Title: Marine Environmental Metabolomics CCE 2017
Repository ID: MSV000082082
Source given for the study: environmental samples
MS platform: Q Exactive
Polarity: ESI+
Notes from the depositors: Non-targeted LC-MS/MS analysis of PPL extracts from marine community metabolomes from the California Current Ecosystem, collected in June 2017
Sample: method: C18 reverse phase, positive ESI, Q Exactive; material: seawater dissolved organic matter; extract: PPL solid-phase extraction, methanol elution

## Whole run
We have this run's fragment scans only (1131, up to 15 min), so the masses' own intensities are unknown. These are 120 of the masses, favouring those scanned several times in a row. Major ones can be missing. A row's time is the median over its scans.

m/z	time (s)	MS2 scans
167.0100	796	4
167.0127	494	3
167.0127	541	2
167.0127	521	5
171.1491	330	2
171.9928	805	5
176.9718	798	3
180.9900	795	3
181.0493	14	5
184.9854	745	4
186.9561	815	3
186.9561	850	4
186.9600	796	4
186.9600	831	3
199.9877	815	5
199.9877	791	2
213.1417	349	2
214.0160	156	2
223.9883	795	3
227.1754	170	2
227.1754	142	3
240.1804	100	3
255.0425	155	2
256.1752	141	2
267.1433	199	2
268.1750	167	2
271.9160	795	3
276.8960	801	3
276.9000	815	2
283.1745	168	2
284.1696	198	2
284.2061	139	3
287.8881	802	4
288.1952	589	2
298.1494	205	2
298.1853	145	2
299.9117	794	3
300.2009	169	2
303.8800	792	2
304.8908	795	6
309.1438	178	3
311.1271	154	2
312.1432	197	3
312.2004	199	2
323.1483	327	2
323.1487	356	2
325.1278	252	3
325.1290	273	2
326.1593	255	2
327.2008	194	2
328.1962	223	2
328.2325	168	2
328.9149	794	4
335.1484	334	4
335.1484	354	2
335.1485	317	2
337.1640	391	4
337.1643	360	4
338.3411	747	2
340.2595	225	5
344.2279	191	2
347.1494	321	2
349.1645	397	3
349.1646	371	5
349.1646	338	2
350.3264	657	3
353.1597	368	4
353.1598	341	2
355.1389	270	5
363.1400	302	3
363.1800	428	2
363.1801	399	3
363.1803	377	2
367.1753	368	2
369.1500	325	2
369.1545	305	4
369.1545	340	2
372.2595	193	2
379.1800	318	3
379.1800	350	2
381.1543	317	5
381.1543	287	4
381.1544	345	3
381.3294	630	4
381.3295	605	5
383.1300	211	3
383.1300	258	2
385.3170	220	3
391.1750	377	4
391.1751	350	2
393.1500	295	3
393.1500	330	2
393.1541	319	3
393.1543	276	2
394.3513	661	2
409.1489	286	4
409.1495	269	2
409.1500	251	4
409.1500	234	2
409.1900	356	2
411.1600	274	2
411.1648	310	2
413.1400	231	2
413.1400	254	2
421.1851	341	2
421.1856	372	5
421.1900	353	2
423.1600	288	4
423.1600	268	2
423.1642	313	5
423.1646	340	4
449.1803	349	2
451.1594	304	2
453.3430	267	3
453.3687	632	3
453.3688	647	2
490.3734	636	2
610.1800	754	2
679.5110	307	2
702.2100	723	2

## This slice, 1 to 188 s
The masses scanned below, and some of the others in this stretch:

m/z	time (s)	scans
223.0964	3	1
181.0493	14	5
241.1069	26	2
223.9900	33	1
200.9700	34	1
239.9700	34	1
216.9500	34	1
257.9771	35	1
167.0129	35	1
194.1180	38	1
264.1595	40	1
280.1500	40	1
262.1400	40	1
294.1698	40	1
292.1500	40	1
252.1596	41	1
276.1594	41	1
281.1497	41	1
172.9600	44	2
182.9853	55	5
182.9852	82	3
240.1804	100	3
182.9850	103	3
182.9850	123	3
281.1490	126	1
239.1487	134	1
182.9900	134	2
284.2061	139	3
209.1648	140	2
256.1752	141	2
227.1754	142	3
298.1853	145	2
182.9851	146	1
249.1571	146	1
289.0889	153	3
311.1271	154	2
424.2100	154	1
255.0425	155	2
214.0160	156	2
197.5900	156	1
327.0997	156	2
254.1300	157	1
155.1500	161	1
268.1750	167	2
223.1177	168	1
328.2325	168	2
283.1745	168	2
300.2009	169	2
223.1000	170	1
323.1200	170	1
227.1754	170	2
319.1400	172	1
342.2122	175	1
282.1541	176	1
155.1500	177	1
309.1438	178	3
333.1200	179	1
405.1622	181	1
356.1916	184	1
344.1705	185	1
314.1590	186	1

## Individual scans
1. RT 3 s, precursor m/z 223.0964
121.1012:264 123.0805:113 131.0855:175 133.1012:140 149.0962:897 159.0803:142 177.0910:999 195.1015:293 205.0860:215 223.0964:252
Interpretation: Level 3: related to the [M+H]+ ion of Cantharidin, CC12C(=O)OC(=O)C1(C)C1CCC2O1, with +C2H2 (+26.0157 Da). Formula C12H14O4, [M+H]+. Most simply C2H2 more (two carbons and a double bond), position undetermined. Treat the relationship as a lead only.
Peak assignments:
m/z 121.1012 C9H13+ (loss of C3H2O4)
m/z 123.0805 C8H11O+ (loss of C4H4O3)
m/z 131.0855 C10H11+ (loss of C2H4O4)
m/z 133.1012 C10H13+ (loss of C2H2O4)
m/z 149.0962 C10H13O+ (loss of C2H2O3)
m/z 159.0803 C11H11O+ (loss of CH2O2 + H2O)
m/z 177.0910 C11H13O2+ (loss of CH2O2)
m/z 195.1015 C11H15O3+ (loss of CO)
m/z 205.0860 C12H13O3+ (loss of H2O)
m/z 223.0964 C12H15O4+ precursor

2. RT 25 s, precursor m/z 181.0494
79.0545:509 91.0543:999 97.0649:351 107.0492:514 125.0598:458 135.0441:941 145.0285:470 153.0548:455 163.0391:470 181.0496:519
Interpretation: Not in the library, but it fragments like Cantharidin (CC12C(=O)OC(=O)C1(C)C1CCC2O1) offset by -16.0313 = -CH4. Formula C9H8O4, [M+H]+. The scaffold is a hypothesis.
Peak assignments:
m/z 79.0545 C6H7+ (loss of C3H2O4)
m/z 91.0543 C7H7+ (loss of C2H2O4)
m/z 107.0492 C7H7O+ (loss of C2H2O3)
m/z 125.0598 C7H9O2+ (loss of C2O2)
m/z 135.0441 C8H7O2+ (loss of CH2O2)
m/z 153.0548 C8H9O3+ (loss of CO)
m/z 163.0391 C9H7O3+ (loss of H2O)
m/z 181.0496 C9H9O4+ precursor

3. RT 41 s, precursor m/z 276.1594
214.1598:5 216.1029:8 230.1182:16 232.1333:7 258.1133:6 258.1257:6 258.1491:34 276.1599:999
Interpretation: Composition C16H22NO3+; not identified further.
Peak assignments:
m/z 214.1598 C15H20N+ (loss of CH2O3)
m/z 216.1029 C13H14NO2+ (loss of C3H8O)
m/z 230.1182 C14H16NO2+ (loss of C2H6O)
m/z 232.1333 C14H18NO2+ (loss of C2H4O)
m/z 258.1257 C16H18O3+•
m/z 258.1491 C16H20NO2+ (loss of H2O)
m/z 276.1599 C16H22NO3+ precursor

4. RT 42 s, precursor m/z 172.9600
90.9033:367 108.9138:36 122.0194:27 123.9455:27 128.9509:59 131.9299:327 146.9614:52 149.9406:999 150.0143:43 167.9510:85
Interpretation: Reads as inorganic or metal-containing ion.

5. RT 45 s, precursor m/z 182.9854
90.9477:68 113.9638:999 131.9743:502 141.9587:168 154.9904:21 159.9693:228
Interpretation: Reads as inorganic or metal-containing ion.

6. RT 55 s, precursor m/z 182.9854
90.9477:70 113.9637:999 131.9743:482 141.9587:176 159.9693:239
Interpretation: Reads as inorganic or metal-containing ion.

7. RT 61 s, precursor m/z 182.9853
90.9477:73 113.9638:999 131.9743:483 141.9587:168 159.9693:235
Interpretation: Reads as inorganic or metal-containing ion.

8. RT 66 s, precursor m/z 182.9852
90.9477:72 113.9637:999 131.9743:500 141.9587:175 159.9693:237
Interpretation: Reads as inorganic or metal-containing ion.

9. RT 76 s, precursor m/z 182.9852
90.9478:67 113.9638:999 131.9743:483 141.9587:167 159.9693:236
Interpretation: Reads as inorganic or metal-containing ion.

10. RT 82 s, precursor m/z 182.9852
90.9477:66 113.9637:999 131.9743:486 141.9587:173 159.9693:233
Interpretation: Reads as inorganic or metal-containing ion.

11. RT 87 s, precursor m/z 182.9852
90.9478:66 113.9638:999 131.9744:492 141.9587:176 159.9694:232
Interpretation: Reads as inorganic or metal-containing ion.

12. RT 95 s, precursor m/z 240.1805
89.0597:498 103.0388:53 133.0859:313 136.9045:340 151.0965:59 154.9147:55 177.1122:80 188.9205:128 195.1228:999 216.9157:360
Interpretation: Ion C10H26NO5+, likely [M+NH4]+ of C10H22O5; structure open. Class: Organooxygen compounds. A better scan would help confirm this.
Possible structures for C10H22O5 [M+NH4]+ (probability):
3,6,9,12-Tetraoxatetradecan-1-ol, CCOCCOCCOCCOCCO, p=0.39
none of these, p=0.61
Peak assignments:
m/z 89.0597 C4H9O2+
m/z 103.0388 C4H7O3+
m/z 151.0965 C6H15O4+ (loss of C4H11NO)
m/z 177.1122 C8H17O4+
m/z 195.1228 C8H19O5+ (loss of C2H7N)

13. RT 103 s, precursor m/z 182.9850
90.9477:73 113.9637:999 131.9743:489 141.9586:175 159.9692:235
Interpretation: Reads as inorganic or metal-containing ion.

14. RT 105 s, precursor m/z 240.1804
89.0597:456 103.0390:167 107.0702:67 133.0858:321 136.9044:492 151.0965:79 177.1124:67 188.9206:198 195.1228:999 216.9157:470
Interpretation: Ion C10H26NO5+, likely [M+NH4]+ of C10H22O5; structure open. Class: Organooxygen compounds. A better scan would help confirm this.
Possible structures for C10H22O5 [M+NH4]+ (probability):
3,6,9,12-Tetraoxatetradecan-1-ol, CCOCCOCCOCCOCCO, p=0.39
none of these, p=0.61
Peak assignments:
m/z 89.0597 C4H9O2+
m/z 103.0390 C4H7O3+
m/z 107.0702 C4H11O3+ (loss of C6H15NO2)
m/z 151.0965 C6H15O4+ (loss of C4H11NO)
m/z 177.1124 C8H17O4+
m/z 195.1228 C8H19O5+ (loss of C2H7N)

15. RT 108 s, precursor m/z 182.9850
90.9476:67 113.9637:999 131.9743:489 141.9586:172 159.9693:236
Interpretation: Reads as inorganic or metal-containing ion.

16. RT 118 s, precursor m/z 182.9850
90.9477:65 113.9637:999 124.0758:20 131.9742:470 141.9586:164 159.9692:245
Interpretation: Reads as inorganic or metal-containing ion.

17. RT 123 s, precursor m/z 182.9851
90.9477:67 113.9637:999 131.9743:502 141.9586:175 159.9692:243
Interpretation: Reads as inorganic or metal-containing ion.

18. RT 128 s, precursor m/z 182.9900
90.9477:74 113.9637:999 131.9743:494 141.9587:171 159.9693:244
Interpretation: Reads as inorganic or metal-containing ion.

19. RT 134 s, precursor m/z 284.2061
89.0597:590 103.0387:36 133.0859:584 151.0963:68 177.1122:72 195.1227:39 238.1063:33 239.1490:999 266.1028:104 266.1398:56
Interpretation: [M+NH4]+ of C12H26O6; best candidate, uncertain: 3,6,9,12,15-Pentaoxaheptadecan-1-ol, CCOCCOCCOCCOCCOCCO. Class: Organooxygen compounds.
Possible structures for C12H26O6 [M+NH4]+ (probability):
3,6,9,12,15-Pentaoxaheptadecan-1-ol, CCOCCOCCOCCOCCOCCO, p=0.53
none of these, p=0.47
Peak assignments:
m/z 89.0597 C4H9O2+
m/z 133.0859 C6H13O3+
m/z 151.0963 C6H15O4+ (loss of C6H15NO2)
m/z 239.1490 C10H23O6+ (loss of C2H7N)

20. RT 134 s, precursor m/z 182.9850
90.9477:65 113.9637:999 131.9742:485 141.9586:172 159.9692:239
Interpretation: Reads as inorganic or metal-containing ion.

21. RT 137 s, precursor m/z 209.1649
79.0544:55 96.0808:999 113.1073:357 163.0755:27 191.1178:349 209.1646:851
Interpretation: Composition C12H21N2O+; not identified further.
Peak assignments:
m/z 79.0544 C6H7+ (loss of C6H14N2O)
m/z 96.0808 C6H10N+ (loss of C6H11NO)
m/z 113.1073 C6H13N2+ (loss of C6H8O)
m/z 209.1646 C12H21N2O+ precursor

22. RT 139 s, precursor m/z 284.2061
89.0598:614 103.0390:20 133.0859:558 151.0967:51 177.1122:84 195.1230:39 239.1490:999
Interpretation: [M+NH4]+ of C12H26O6; best candidate, uncertain: 3,6,9,12,15-Pentaoxaheptadecan-1-ol, CCOCCOCCOCCOCCOCCO. Class: Organooxygen compounds.
Possible structures for C12H26O6 [M+NH4]+ (probability):
3,6,9,12,15-Pentaoxaheptadecan-1-ol, CCOCCOCCOCCOCCOCCO, p=0.55
none of these, p=0.45
Peak assignments:
m/z 89.0598 C4H9O2+
m/z 133.0859 C6H13O3+
m/z 151.0967 C6H15O4+ (loss of C6H15NO2)
m/z 239.1490 C10H23O6+ (loss of C2H7N)

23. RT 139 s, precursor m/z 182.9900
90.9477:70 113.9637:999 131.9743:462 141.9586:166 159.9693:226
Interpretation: Reads as inorganic or metal-containing ion.

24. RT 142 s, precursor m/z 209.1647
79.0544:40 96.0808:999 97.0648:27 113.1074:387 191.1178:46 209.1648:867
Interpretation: Ion formula probably C12H21N2O+.
Peak assignments:
m/z 79.0544 C6H7+ (loss of C6H14N2O)
m/z 96.0808 C6H10N+ (loss of C6H11NO)
m/z 113.1074 C6H13N2+ (loss of C6H8O)
m/z 209.1648 C12H21N2O+ precursor

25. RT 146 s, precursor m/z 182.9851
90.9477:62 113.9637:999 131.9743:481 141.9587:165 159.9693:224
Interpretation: Reads as inorganic or metal-containing ion.

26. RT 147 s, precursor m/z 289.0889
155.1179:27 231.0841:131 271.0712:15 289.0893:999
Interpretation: Ion C10H18NaO8+, likely [M+Na]+ of C10H18O8; structure open.
Possible structures for C10H18O8 [M+Na]+ (probability):
COCC1OC(OC)C(OCC(=O)O)C(O)C1O, p=0.10
COCC1OC(OC)C(O)C(OCC(=O)O)C1O, p=0.03
none of these, p=0.87
Peak assignments:
m/z 231.0841 C8H16NaO6+ (loss of C2H2O2)
m/z 289.0893 C10H18NaO8+ precursor

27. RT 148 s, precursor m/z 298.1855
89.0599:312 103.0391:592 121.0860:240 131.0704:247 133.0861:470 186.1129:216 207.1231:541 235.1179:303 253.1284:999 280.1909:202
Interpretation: Composition C12H28NO7+; not identified further.
Peak assignments:
m/z 89.0599 C4H9O2+
m/z 103.0391 C4H7O3+
m/z 121.0860 C5H13O3+ (loss of C7H15NO4)
m/z 131.0704 C6H11O3+
m/z 133.0861 C6H13O3+ (loss of C6H15NO4)
m/z 186.1129 C9H16NO3+
m/z 207.1231 C9H19O5+ (loss of C3H9NO2)
m/z 235.1179 C10H19O6+
m/z 253.1284 C10H21O7+ (loss of C2H7N)

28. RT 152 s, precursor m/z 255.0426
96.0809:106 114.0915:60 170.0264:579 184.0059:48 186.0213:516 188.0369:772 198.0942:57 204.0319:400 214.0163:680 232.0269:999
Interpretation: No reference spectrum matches. No confident formula. Low-mass fragments fit 96.0809 C6H10N+.

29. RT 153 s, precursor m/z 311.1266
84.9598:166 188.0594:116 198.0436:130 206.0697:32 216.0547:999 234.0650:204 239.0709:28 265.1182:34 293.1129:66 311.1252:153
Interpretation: Ion formula probably C19H19O4+. This spectrum alone may not be enough to confirm it. Some main peaks are unassigned, so the spectrum may be mixed.

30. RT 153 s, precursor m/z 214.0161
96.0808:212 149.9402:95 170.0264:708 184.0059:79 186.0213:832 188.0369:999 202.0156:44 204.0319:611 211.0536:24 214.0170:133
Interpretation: Likely iron adduct ion: FeC7H12NO3+.

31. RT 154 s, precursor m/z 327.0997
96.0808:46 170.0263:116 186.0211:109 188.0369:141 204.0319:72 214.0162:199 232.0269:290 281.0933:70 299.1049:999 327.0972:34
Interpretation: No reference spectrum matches. Ranked ion formulas (unconfirmed): C14H19N2O5S+, score 0.27. Losses from the precursor: CO to 299.1049.

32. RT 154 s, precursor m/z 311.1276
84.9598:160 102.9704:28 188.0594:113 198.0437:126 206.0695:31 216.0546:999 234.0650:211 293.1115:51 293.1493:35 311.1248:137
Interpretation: Ion formula probably C19H19O4+. This spectrum alone may not be enough to confirm it. Some main peaks are unassigned, so the spectrum may be mixed.

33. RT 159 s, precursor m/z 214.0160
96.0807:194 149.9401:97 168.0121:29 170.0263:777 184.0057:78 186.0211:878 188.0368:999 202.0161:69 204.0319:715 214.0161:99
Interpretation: Likely iron adduct ion: FeC7H12NO3+.

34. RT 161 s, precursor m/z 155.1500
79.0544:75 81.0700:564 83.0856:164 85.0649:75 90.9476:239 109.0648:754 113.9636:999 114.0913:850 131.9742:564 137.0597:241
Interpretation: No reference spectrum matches. No confident formula.

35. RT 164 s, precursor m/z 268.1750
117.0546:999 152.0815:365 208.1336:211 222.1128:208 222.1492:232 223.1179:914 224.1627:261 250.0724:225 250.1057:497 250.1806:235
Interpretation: Ion formula probably C11H26NO6+. This spectrum alone may not be enough to confirm it.

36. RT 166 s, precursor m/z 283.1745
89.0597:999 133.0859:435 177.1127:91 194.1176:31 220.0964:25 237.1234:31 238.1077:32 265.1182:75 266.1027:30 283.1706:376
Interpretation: [M+H]+ of C12H26O7, probably Hexaethylene glycol, OCCOCCOCCOCCOCCOCCO. Class: Organooxygen compounds.
Possible structures for C12H26O7 [M+H]+ (probability):
Hexaethylene glycol, OCCOCCOCCOCCOCCOCCO, p=0.84
none of these, p=0.16
Peak assignments:
m/z 89.0597 C4H9O2+ (piece *CCOCCO)
m/z 133.0859 C6H13O3+ (piece *CCOCCOCCO)
m/z 177.1127 C8H17O4+ (piece *CCOCCOCCOCCO)

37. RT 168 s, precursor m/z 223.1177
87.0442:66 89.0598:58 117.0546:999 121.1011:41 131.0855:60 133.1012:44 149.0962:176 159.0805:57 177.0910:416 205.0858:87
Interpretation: Ion C9H19O6+, likely [M+H]+ of C9H18O6; structure open.
Peak assignments:
m/z 87.0442 C4H7O2+ (loss of C5H12O4)
m/z 89.0598 C4H9O2+ (loss of C5H10O4)
m/z 117.0546 C5H9O3+ (loss of C4H10O3)

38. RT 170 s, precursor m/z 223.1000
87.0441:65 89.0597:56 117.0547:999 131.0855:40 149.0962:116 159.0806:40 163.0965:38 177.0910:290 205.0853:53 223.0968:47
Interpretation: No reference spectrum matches. Ranked ion formulas (unconfirmed): C9H19O4S+, score 0.23. Low-mass fragments fit 117.0547 C5H9O3+, 89.0597 C4H9O2+, 87.0441 C4H7O2+.

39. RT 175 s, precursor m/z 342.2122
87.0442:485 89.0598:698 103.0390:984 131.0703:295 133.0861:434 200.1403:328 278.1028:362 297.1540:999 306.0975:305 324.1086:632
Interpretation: Ion C14H32NO8+, likely [M+NH4]+ of C14H28O8; structure open.
Peak assignments:
m/z 87.0442 C4H7O2+
m/z 89.0598 C4H9O2+
m/z 103.0390 C4H7O3+
m/z 131.0703 C6H11O3+
m/z 133.0861 C6H13O3+
m/z 297.1540 C12H25O8+ (loss of C2H7N)

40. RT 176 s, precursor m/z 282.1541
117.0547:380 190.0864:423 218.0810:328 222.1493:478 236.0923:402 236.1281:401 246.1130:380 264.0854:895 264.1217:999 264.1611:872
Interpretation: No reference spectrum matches. No confident formula. Low-mass fragments fit 117.0547 C5H9O3+.

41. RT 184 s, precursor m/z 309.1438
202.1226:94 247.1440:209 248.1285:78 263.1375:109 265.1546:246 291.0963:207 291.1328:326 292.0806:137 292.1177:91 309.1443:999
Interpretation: Composition C15H21N2O5+; not identified further. A better scan would help confirm this.
Peak assignments:
m/z 202.1226 C13H16NO+ (loss of C2H5NO4)
m/z 247.1440 C14H19N2O2+ (loss of CH2O3)
m/z 248.1285 C14H18NO3+ (loss of CH3NO2)
m/z 265.1546 C14H21N2O3+ (loss of CO2)
m/z 291.1328 C15H19N2O4+ (loss of H2O)
m/z 292.1177 C15H18NO5+ (loss of NH3)
m/z 309.1443 C15H21N2O5+ precursor

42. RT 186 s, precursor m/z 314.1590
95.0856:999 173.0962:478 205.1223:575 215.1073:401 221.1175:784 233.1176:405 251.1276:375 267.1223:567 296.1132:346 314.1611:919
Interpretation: Ion formula probably C15H24NO6+.
Peak assignments:
m/z 95.0856 C7H11+
m/z 173.0962 C12H13O+
m/z 205.1223 C13H17O2+ (loss of C2H7NO4)
m/z 215.1073 C14H15O2+
m/z 221.1175 C13H17O3+ (loss of C2H7NO3)
m/z 233.1176 C14H17O3+
m/z 251.1276 C14H19O4+ (loss of CH5NO2)
m/z 267.1223 C14H19O5+ (loss of CH5NO)
m/z 314.1611 C15H24NO6+ precursor

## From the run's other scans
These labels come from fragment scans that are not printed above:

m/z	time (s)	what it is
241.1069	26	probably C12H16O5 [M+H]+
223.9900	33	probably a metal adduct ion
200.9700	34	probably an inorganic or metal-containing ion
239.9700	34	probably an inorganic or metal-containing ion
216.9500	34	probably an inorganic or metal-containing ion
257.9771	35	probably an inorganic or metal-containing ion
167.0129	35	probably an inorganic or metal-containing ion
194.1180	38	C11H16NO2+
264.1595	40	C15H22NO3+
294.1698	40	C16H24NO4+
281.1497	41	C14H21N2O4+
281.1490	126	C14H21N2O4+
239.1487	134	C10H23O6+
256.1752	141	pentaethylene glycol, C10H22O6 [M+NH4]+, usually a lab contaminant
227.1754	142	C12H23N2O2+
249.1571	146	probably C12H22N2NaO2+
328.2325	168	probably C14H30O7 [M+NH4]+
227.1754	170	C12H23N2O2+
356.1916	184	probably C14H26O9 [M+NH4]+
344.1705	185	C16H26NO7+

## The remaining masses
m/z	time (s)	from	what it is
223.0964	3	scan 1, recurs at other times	probably C12H14O4 [M+H]+ (perhaps background, or a peak's tail)
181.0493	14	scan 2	probably C9H8O4 [M+H]+
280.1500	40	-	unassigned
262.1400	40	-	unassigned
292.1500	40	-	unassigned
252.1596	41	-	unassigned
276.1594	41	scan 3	C16H22NO3+
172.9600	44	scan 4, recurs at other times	probably an inorganic or metal-containing ion (perhaps background, or a peak's tail)
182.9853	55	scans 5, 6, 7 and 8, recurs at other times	probably an inorganic or metal-containing ion (perhaps background, or a peak's tail)
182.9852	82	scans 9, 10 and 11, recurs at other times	probably an inorganic or metal-containing ion (perhaps background, or a peak's tail)
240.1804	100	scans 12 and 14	probably C10H22O5 [M+NH4]+
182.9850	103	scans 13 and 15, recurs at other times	probably an inorganic or metal-containing ion (perhaps background, or a peak's tail)
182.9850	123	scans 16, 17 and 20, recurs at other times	probably an inorganic or metal-containing ion (perhaps background, or a peak's tail)
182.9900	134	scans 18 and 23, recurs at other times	probably an inorganic or metal-containing ion (perhaps background, or a peak's tail)
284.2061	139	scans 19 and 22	tentatively 3,6,9,12,15-Pentaoxaheptadecan-1-ol, C12H26O6 [M+NH4]+, usually a lab contaminant
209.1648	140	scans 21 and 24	C12H21N2O+
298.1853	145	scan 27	C12H28NO7+
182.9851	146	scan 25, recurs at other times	probably an inorganic or metal-containing ion (perhaps background, or a peak's tail)
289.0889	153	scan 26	probably C10H18O8 [M+Na]+
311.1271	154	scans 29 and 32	tentatively C19H19O4+ (the spectrum may be mixed)
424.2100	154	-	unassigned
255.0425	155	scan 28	unassigned
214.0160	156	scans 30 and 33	probably an iron adduct ion
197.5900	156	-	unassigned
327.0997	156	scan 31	unassigned
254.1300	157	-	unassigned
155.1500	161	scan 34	unassigned
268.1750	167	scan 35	tentatively C11H26NO6+
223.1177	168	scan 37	probably C9H18O6 [M+H]+
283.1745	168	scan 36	likely Hexaethylene glycol, C12H26O7 [M+H]+, usually a lab contaminant
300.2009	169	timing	probably [M+NH4]+ of the molecule that gives 283.1745 (likely Hexaethylene glycol), usually a lab contaminant
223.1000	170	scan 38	unassigned
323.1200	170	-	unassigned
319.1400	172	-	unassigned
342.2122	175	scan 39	probably C14H28O8 [M+NH4]+
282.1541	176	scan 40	unassigned
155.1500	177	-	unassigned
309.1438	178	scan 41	probably C15H21N2O5+
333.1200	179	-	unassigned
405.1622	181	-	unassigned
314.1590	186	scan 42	tentatively C15H24NO6+

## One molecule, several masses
- At 168 s, 2 masses probably come from one molecule, likely Hexaethylene glycol (C12H26O7), usually a lab contaminant: 283.1745 [M+H]+ and 300.2009 [M+NH4]+.